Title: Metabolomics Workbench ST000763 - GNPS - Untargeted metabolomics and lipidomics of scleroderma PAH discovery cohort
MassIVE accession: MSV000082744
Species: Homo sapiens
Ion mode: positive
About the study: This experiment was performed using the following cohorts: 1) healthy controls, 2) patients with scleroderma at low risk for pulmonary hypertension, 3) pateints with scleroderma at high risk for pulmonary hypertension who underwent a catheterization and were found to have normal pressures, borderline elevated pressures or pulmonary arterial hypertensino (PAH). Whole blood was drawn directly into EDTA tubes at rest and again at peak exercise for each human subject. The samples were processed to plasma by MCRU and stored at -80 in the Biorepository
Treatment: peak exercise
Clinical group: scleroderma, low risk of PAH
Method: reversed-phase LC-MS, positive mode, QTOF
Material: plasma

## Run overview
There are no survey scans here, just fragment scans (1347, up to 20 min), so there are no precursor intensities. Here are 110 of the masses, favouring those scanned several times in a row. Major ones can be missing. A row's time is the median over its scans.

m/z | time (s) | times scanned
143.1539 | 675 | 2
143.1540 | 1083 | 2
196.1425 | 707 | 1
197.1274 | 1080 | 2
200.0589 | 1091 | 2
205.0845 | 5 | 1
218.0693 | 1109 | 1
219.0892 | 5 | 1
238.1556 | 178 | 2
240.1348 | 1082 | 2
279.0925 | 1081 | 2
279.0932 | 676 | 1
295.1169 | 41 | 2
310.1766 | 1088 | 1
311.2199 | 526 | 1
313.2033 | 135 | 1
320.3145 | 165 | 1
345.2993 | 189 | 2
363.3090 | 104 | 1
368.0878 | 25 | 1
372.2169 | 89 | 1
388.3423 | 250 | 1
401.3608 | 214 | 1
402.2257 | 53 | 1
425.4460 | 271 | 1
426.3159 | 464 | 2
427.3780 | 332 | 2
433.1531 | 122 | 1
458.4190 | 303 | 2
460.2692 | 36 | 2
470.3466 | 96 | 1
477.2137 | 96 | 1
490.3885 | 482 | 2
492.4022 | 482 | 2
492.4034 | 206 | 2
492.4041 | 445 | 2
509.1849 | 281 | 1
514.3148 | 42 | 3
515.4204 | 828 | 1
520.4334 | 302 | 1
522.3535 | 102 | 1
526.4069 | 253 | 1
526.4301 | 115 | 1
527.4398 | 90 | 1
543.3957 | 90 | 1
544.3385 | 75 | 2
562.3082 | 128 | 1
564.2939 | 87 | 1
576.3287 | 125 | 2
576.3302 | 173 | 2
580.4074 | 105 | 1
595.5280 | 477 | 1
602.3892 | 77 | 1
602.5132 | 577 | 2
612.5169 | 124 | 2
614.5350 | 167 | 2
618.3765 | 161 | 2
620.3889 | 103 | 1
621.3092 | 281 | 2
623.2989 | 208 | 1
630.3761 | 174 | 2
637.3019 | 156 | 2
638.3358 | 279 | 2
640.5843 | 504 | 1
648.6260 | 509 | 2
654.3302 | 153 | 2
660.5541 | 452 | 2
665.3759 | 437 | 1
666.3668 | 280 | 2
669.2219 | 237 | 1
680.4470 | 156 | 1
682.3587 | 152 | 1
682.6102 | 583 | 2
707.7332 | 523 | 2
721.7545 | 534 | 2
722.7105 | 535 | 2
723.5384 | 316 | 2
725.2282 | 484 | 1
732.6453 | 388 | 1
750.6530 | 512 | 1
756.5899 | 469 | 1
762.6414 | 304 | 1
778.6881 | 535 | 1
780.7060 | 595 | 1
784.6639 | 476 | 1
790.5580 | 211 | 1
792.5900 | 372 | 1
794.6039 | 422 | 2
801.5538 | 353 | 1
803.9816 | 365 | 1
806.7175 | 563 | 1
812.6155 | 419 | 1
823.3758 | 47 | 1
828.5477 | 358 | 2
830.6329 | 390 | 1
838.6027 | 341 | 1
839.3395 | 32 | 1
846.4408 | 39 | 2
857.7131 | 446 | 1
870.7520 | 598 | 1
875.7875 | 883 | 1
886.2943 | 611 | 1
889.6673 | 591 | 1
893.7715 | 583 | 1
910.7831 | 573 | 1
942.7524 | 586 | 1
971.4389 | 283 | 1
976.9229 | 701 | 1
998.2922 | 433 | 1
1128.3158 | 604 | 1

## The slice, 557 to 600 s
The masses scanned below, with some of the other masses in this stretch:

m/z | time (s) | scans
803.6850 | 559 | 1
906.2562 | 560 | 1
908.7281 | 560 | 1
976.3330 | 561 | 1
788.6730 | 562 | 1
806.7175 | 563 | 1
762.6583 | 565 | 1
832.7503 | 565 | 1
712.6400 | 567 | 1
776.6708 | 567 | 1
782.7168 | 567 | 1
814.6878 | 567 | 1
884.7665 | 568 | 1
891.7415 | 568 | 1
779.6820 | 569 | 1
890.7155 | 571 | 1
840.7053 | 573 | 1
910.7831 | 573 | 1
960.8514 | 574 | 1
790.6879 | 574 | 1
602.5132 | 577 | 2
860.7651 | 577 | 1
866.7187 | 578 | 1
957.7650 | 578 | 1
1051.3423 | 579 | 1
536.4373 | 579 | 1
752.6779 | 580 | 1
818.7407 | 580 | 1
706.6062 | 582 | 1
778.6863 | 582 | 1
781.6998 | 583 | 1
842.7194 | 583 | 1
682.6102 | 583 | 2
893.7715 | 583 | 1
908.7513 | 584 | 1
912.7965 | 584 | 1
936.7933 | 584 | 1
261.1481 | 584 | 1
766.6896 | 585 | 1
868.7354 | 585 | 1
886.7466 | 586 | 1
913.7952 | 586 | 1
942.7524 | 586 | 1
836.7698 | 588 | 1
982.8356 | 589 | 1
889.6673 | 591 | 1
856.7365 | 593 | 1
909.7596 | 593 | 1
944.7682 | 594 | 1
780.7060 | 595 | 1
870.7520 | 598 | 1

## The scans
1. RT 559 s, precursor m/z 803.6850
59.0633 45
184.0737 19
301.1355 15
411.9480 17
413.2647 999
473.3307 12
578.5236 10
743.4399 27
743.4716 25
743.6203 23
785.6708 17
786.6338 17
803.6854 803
Best ion formula, uncertain: C49H91N2O6+. This ion alone may not settle the call. Estimated probability 0.73.
Peak assignments: 803.6854 = C49H91N2O6+ (precursor); 413.2647 = C21H37N2O6+

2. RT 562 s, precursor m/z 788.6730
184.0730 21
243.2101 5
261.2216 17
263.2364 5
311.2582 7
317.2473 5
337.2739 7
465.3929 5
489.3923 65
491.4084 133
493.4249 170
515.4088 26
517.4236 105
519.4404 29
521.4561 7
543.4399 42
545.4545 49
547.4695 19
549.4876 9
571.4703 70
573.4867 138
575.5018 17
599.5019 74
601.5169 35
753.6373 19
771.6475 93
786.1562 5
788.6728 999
Lipid: TG 46:4 (C49H86O6, [M+NH4]+).
Peak assignments: 788.6728 = C49H90NO6+ (precursor); 771.6475 = C49H87O6+ (loss of NH3); 753.6373 = C49H85O5+ (loss of H2O + NH3); 599.5019 = C39H67O4+ (loss of C10H23NO2); 575.5018 = C37H67O4+; 573.4867 = C37H65O4+; 571.4703 = C37H63O4+; 549.4876 = C35H65O4+; 543.4399 = C35H59O4+; 521.4561 = C33H61O4+; 519.4404 = C33H59O4+; 517.4236 = C33H57O4+; 515.4088 = C33H55O4+; 493.4249 = C31H57O4+; 491.4084 = C31H55O4+; 489.3923 = C31H53O4+; 311.2582 = C19H35O3+; 261.2216 = C18H29O+

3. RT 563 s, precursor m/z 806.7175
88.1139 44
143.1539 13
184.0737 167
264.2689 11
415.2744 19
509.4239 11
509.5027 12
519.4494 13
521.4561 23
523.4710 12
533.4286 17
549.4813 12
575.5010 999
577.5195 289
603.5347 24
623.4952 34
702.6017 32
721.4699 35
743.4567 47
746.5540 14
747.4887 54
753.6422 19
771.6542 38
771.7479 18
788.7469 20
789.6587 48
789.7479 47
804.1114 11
Lipid: TG 47:2 (C50H92O6, [M+NH4]+).
Peak assignments: 577.5195 = C37H69O4+

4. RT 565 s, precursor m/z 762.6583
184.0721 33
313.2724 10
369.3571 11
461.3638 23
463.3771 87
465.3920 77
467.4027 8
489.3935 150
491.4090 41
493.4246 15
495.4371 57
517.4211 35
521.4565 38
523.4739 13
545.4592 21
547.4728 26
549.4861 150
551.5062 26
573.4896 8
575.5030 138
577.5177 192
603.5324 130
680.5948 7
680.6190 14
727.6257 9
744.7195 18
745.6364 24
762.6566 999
Lipid: TG 44:3 (C47H84O6, [M+NH4]+). Sum composition; the individual chains are not resolved.
Peak assignments: 762.6566 = C47H88NO6+ (precursor); 745.6364 = C47H85O6+ (loss of NH3); 727.6257 = C47H83O5+ (loss of H2O + NH3); 680.6190 = C42H82NO5+ (loss of C5H6O); 577.5177 = C37H69O4+ (loss of C10H19NO2); 575.5030 = C37H67O4+ (loss of C10H21NO2); 573.4896 = C37H65O4+ (loss of C10H23NO2); 551.5062 = C35H67O4+; 549.4861 = C35H65O4+; 547.4728 = C35H63O4+; 545.4592 = C35H61O4+; 523.4739 = C33H63O4+; 521.4565 = C33H61O4+; 493.4246 = C31H57O4+; 491.4090 = C31H55O4+; 489.3935 = C31H53O4+; 463.3771 = C29H51O4+; 461.3638 = C29H49O4+

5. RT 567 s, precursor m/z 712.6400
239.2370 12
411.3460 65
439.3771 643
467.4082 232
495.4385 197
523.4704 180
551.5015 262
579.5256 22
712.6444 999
triacylglycerol; TG 40:0; C43H82O6; [M+NH4]+.
Peak assignments: 712.6444 = C43H86NO6+ (precursor); 523.4704 = C33H63O4+ (loss of C10H23NO2); 467.4082 = C29H55O4+; 439.3771 = C27H51O4+; 411.3460 = C25H47O4+

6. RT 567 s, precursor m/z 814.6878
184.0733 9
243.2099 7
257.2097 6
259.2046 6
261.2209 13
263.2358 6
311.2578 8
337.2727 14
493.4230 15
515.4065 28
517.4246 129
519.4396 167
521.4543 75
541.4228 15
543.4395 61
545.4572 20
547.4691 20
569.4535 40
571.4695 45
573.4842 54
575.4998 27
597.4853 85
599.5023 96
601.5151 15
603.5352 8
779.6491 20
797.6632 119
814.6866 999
[M+NH4]+ of TG 48:5, C51H88O6 (rule-based lipid annotation). Sum composition; the individual chains are not resolved.
Peak assignments: 814.6866 = C51H92NO6+ (precursor); 797.6632 = C51H89O6+ (loss of NH3); 603.5352 = C39H71O4+; 599.5023 = C39H67O4+; 545.4572 = C35H61O4+; 543.4395 = C35H59O4+; 519.4396 = C33H59O4+; 517.4246 = C33H57O4+; 337.2727 = C21H37O3+; 311.2578 = C19H35O3+; 261.2209 = C18H29O+

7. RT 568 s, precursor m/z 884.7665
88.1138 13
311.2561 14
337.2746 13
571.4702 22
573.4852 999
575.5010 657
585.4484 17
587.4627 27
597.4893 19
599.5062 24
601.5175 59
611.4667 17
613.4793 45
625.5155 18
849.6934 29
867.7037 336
triacylglycerol; TG 53:5; C56H98O6; [M+NH4]+.
Peak assignments: 601.5175 = C39H69O4+

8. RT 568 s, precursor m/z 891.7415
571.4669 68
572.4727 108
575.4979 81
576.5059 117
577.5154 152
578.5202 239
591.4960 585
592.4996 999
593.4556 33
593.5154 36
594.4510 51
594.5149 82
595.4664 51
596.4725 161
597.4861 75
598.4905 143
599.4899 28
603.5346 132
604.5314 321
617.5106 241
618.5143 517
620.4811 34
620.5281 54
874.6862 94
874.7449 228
Best ion formula, uncertain: C56H100NaO6+. This ion alone may not settle the call.

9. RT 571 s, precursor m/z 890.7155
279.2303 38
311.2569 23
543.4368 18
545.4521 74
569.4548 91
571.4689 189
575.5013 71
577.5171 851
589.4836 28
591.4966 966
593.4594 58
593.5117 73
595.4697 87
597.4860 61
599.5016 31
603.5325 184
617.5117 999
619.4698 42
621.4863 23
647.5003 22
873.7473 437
Best ion formula, uncertain: C57H96NO6+. Estimated probability 0.86. Class: Glycerolipids. A better scan would help confirm this.
Peak assignments: 597.4860 = C39H65O4+; 593.4594 = C39H61O4+; 591.4966 = C37H67O5+; 577.5171 = C37H69O4+; 569.4548 = C37H61O4+

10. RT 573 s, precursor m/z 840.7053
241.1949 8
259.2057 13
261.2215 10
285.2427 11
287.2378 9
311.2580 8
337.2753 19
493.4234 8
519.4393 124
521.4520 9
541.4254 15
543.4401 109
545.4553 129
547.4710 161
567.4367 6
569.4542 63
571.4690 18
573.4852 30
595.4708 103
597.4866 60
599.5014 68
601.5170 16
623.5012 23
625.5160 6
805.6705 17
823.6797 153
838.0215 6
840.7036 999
[M+NH4]+ of TG 50:6, C53H90O6 (rule-based lipid annotation). Only the total of carbons and double bonds is known.
Peak assignments: 840.7036 = C53H94NO6+ (precursor); 823.6797 = C53H91O6+ (loss of NH3); 805.6705 = C53H89O5+ (loss of H2O + NH3); 599.5014 = C39H67O4+; 597.4866 = C39H65O4+; 595.4708 = C39H63O4+; 547.4710 = C35H63O4+; 545.4553 = C35H61O4+; 543.4401 = C35H59O4+; 541.4254 = C35H57O4+; 519.4393 = C33H59O4+; 337.2753 = C21H37O3+; 311.2580 = C19H35O3+; 287.2378 = C20H31O+; 285.2427 = C17H33O3+; 261.2215 = C18H29O+; 259.2057 = C18H27O+; 241.1949 = C18H25+

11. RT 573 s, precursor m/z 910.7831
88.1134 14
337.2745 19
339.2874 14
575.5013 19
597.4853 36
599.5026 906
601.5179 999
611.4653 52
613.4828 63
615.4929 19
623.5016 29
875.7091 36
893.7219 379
[M+NH4]+ of TG 55:6, C58H100O6 (rule-based lipid annotation).
Peak assignments: 613.4828 = C39H65O5+; 611.4653 = C39H63O5+; 601.5179 = C39H69O4+; 599.5026 = C39H67O4+

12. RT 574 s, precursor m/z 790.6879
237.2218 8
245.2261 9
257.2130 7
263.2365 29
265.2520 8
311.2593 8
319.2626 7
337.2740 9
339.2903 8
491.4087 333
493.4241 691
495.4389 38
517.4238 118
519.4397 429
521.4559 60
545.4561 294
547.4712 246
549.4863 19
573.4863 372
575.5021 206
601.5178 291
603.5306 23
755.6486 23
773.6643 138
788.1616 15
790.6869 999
Lipid: TG 46:3 (C49H88O6, [M+NH4]+).
Peak assignments: 790.6869 = C49H92NO6+ (precursor); 773.6643 = C49H89O6+ (loss of NH3); 601.5178 = C39H69O4+ (loss of C10H23NO2); 575.5021 = C37H67O4+; 573.4863 = C37H65O4+; 547.4712 = C35H63O4+; 545.4561 = C35H61O4+; 521.4559 = C33H61O4+; 519.4397 = C33H59O4+; 517.4238 = C33H57O4+; 493.4241 = C31H57O4+; 491.4087 = C31H55O4+; 263.2365 = C18H31O+

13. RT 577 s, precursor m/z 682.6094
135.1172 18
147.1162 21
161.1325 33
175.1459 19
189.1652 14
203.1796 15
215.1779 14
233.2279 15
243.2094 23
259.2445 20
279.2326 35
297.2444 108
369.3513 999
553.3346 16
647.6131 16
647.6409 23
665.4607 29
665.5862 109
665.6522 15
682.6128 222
Lipid CE 18:2;O (C45H76O3, [M+NH4]+); chains and positions are not fixed. Estimated probability 0.99.
Peak assignments: 682.6128 = C45H80NO3+ (precursor); 665.5862 = C45H77O3+ (loss of NH3); 369.3513 = C27H45+; 297.2444 = C18H33O3+

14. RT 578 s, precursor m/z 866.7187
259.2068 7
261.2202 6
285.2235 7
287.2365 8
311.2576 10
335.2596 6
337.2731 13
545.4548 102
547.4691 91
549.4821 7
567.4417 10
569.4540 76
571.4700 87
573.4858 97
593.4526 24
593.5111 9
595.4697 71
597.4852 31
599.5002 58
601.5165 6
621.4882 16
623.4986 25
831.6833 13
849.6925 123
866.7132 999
Level 3: TG 52:7 | C55H92O6 | [M+NH4]+.
Peak assignments: 831.6833 = C55H91O5+ (loss of H2O + NH3); 621.4882 = C41H65O4+; 567.4417 = C37H59O4+; 545.4548 = C35H61O4+; 337.2731 = C21H37O3+; 335.2596 = C21H35O3+; 311.2576 = C19H35O3+; 287.2365 = C20H31O+; 285.2235 = C20H29O+; 259.2068 = C18H27O+

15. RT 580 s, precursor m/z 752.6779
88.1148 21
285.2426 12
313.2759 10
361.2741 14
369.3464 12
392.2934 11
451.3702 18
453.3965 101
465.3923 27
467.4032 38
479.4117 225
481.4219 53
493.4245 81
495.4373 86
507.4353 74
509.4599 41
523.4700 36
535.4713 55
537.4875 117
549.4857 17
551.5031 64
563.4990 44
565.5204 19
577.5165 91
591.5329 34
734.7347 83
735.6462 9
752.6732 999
Level 3: TG 43:1 | C46H86O6 | [M+NH4]+.
Peak assignments: 752.6732 = C46H90NO6+ (precursor); 591.5329 = C38H71O4+ (loss of C8H19NO2); 565.5204 = C36H69O4+ (loss of C10H21NO2); 551.5031 = C35H67O4+; 537.4875 = C34H65O4+; 535.4713 = C34H63O4+; 509.4599 = C32H61O4+; 493.4245 = C31H57O4+; 479.4117 = C30H55O4+; 465.3923 = C29H53O4+; 453.3965 = C28H53O4+; 361.2741 = C23H37O3+; 313.2759 = C19H37O3+; 285.2426 = C17H33O3+

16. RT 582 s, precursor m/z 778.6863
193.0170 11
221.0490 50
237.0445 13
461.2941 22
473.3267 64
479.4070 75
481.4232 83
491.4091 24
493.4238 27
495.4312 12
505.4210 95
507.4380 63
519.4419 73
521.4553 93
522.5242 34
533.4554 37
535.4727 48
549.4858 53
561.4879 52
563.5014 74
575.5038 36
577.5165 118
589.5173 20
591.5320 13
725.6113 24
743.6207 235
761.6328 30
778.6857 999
Formula only (level 4): ion C48H92NO6+; adduct uncertain.
Peak assignments: 778.6857 = C48H92NO6+ (precursor); 589.5173 = C38H69O4+ (loss of C10H23NO2); 575.5038 = C37H67O4+; 561.4879 = C36H65O4+; 535.4727 = C34H63O4+; 533.4554 = C34H61O4+; 522.5242 = C34H68NO2+; 521.4553 = C33H61O4+; 519.4419 = C33H59O4+; 493.4238 = C31H57O4+; 491.4091 = C31H55O4+

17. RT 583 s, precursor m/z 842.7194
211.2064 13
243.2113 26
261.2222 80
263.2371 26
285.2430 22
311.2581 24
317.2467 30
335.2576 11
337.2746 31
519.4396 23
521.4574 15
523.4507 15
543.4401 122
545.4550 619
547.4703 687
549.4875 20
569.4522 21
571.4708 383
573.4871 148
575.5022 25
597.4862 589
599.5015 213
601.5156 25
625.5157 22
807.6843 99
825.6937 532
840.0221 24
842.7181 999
[M+NH4]+ of TG 50:5, C53H92O6 (rule-based lipid annotation).
Peak assignments: 842.7181 = C53H96NO6+ (precursor); 807.6843 = C53H91O5+ (loss of H2O + NH3); 599.5015 = C39H67O4+; 597.4862 = C39H65O4+; 573.4871 = C37H65O4+; 571.4708 = C37H63O4+; 547.4703 = C35H63O4+; 545.4550 = C35H61O4+; 543.4401 = C35H59O4+; 337.2746 = C21H37O3+; 317.2467 = C21H33O2+; 261.2222 = C18H29O+

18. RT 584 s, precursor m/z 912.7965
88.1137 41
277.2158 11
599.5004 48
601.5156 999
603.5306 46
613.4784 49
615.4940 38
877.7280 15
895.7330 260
Best ion formula, uncertain: C58H106NO6+. A better scan would help confirm this.

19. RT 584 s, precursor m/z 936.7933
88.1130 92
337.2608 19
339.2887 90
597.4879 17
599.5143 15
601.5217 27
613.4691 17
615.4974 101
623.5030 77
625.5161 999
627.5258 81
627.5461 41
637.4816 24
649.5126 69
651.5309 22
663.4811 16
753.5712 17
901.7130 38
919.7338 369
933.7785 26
Level 3: TG 57:7 | C60H102O6 | [M+NH4]+.
Peak assignments: 623.5030 = C41H67O4+; 615.4974 = C39H67O5+; 339.2887 = C21H39O3+; 88.1130 = C5H14N+

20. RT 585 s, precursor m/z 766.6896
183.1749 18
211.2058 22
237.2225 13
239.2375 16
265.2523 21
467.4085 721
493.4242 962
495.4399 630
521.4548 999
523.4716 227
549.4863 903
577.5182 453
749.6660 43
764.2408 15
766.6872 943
Level 3: TG 44:1 | C47H88O6 | [M+NH4]+.
Peak assignments: 766.6872 = C47H92NO6+ (precursor); 749.6660 = C47H89O6+ (loss of NH3); 577.5182 = C37H69O4+ (loss of C10H23NO2); 549.4863 = C35H65O4+; 523.4716 = C33H63O4+; 521.4548 = C33H61O4+; 495.4399 = C31H59O4+; 493.4242 = C31H57O4+; 467.4085 = C29H55O4+

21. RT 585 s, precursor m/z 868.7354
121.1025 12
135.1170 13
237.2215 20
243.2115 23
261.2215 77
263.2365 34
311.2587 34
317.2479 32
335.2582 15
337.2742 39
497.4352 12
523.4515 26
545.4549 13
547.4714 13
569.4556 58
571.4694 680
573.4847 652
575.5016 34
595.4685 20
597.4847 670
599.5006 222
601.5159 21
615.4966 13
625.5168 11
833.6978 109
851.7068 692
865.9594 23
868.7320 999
Level 4: C55H98NO6+.
Peak assignments: 868.7320 = C55H98NO6+ (precursor); 575.5016 = C37H67O4+; 569.4556 = C37H61O4+; 337.2742 = C21H37O3+; 317.2479 = C21H33O2+; 311.2587 = C19H35O3+; 263.2365 = C18H31O+; 261.2215 = C18H29O+

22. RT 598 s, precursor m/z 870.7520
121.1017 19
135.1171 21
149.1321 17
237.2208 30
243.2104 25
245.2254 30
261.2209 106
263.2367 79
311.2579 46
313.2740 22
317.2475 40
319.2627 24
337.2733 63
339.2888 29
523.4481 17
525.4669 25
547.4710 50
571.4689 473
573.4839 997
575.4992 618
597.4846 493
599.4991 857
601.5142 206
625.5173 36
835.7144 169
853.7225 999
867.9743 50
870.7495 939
Level 4: C55H100NO6+.
Peak assignments: 870.7495 = C55H100NO6+ (precursor); 547.4710 = C35H63O4+; 337.2733 = C21H37O3+; 311.2579 = C19H35O3+; 263.2367 = C18H31O+; 261.2209 = C18H29O+

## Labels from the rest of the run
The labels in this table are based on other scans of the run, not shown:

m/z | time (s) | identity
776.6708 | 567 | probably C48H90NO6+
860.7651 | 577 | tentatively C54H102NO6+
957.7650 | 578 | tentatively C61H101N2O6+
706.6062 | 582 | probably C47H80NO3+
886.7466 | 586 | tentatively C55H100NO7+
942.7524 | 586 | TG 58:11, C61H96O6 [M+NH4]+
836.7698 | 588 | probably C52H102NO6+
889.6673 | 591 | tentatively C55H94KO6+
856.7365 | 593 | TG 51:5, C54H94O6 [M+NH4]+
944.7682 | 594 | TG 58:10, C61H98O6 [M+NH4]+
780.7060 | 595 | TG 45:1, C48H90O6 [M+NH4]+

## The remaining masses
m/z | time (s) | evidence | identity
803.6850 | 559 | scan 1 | tentatively C49H91N2O6+
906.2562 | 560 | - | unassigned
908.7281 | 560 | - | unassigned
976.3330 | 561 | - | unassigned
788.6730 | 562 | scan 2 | TG 46:4, C49H86O6 [M+NH4]+
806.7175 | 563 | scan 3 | TG 47:2, C50H92O6 [M+NH4]+
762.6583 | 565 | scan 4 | TG 44:3, C47H84O6 [M+NH4]+
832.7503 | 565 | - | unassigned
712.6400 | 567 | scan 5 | TG 40:0, C43H82O6 [M+NH4]+
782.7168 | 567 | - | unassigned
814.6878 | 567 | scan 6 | TG 48:5, C51H88O6 [M+NH4]+
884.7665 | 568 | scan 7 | TG 53:5, C56H98O6 [M+NH4]+
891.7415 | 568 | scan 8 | tentatively C56H100NaO6+
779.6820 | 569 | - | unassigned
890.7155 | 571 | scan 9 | tentatively C57H96NO6+
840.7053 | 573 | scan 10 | TG 50:6, C53H90O6 [M+NH4]+
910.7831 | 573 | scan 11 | TG 55:6, C58H100O6 [M+NH4]+
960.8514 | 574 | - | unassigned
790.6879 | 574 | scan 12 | TG 46:3, C49H88O6 [M+NH4]+
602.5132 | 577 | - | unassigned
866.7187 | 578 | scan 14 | TG 52:7, C55H92O6 [M+NH4]+
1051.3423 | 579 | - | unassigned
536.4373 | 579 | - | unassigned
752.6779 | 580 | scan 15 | TG 43:1, C46H86O6 [M+NH4]+
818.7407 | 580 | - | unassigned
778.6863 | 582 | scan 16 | C48H92NO6+
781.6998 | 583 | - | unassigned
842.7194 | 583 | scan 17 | TG 50:5, C53H92O6 [M+NH4]+
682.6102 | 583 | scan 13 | CE 18:2;O, C45H76O3 [M+NH4]+
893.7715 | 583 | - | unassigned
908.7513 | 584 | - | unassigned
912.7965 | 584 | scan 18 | tentatively C58H106NO6+
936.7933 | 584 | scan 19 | TG 57:7, C60H102O6 [M+NH4]+
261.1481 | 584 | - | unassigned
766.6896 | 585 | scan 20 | TG 44:1, C47H88O6 [M+NH4]+
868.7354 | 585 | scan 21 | C55H98NO6+
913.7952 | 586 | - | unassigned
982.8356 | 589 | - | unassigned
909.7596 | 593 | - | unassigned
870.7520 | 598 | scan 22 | C55H100NO6+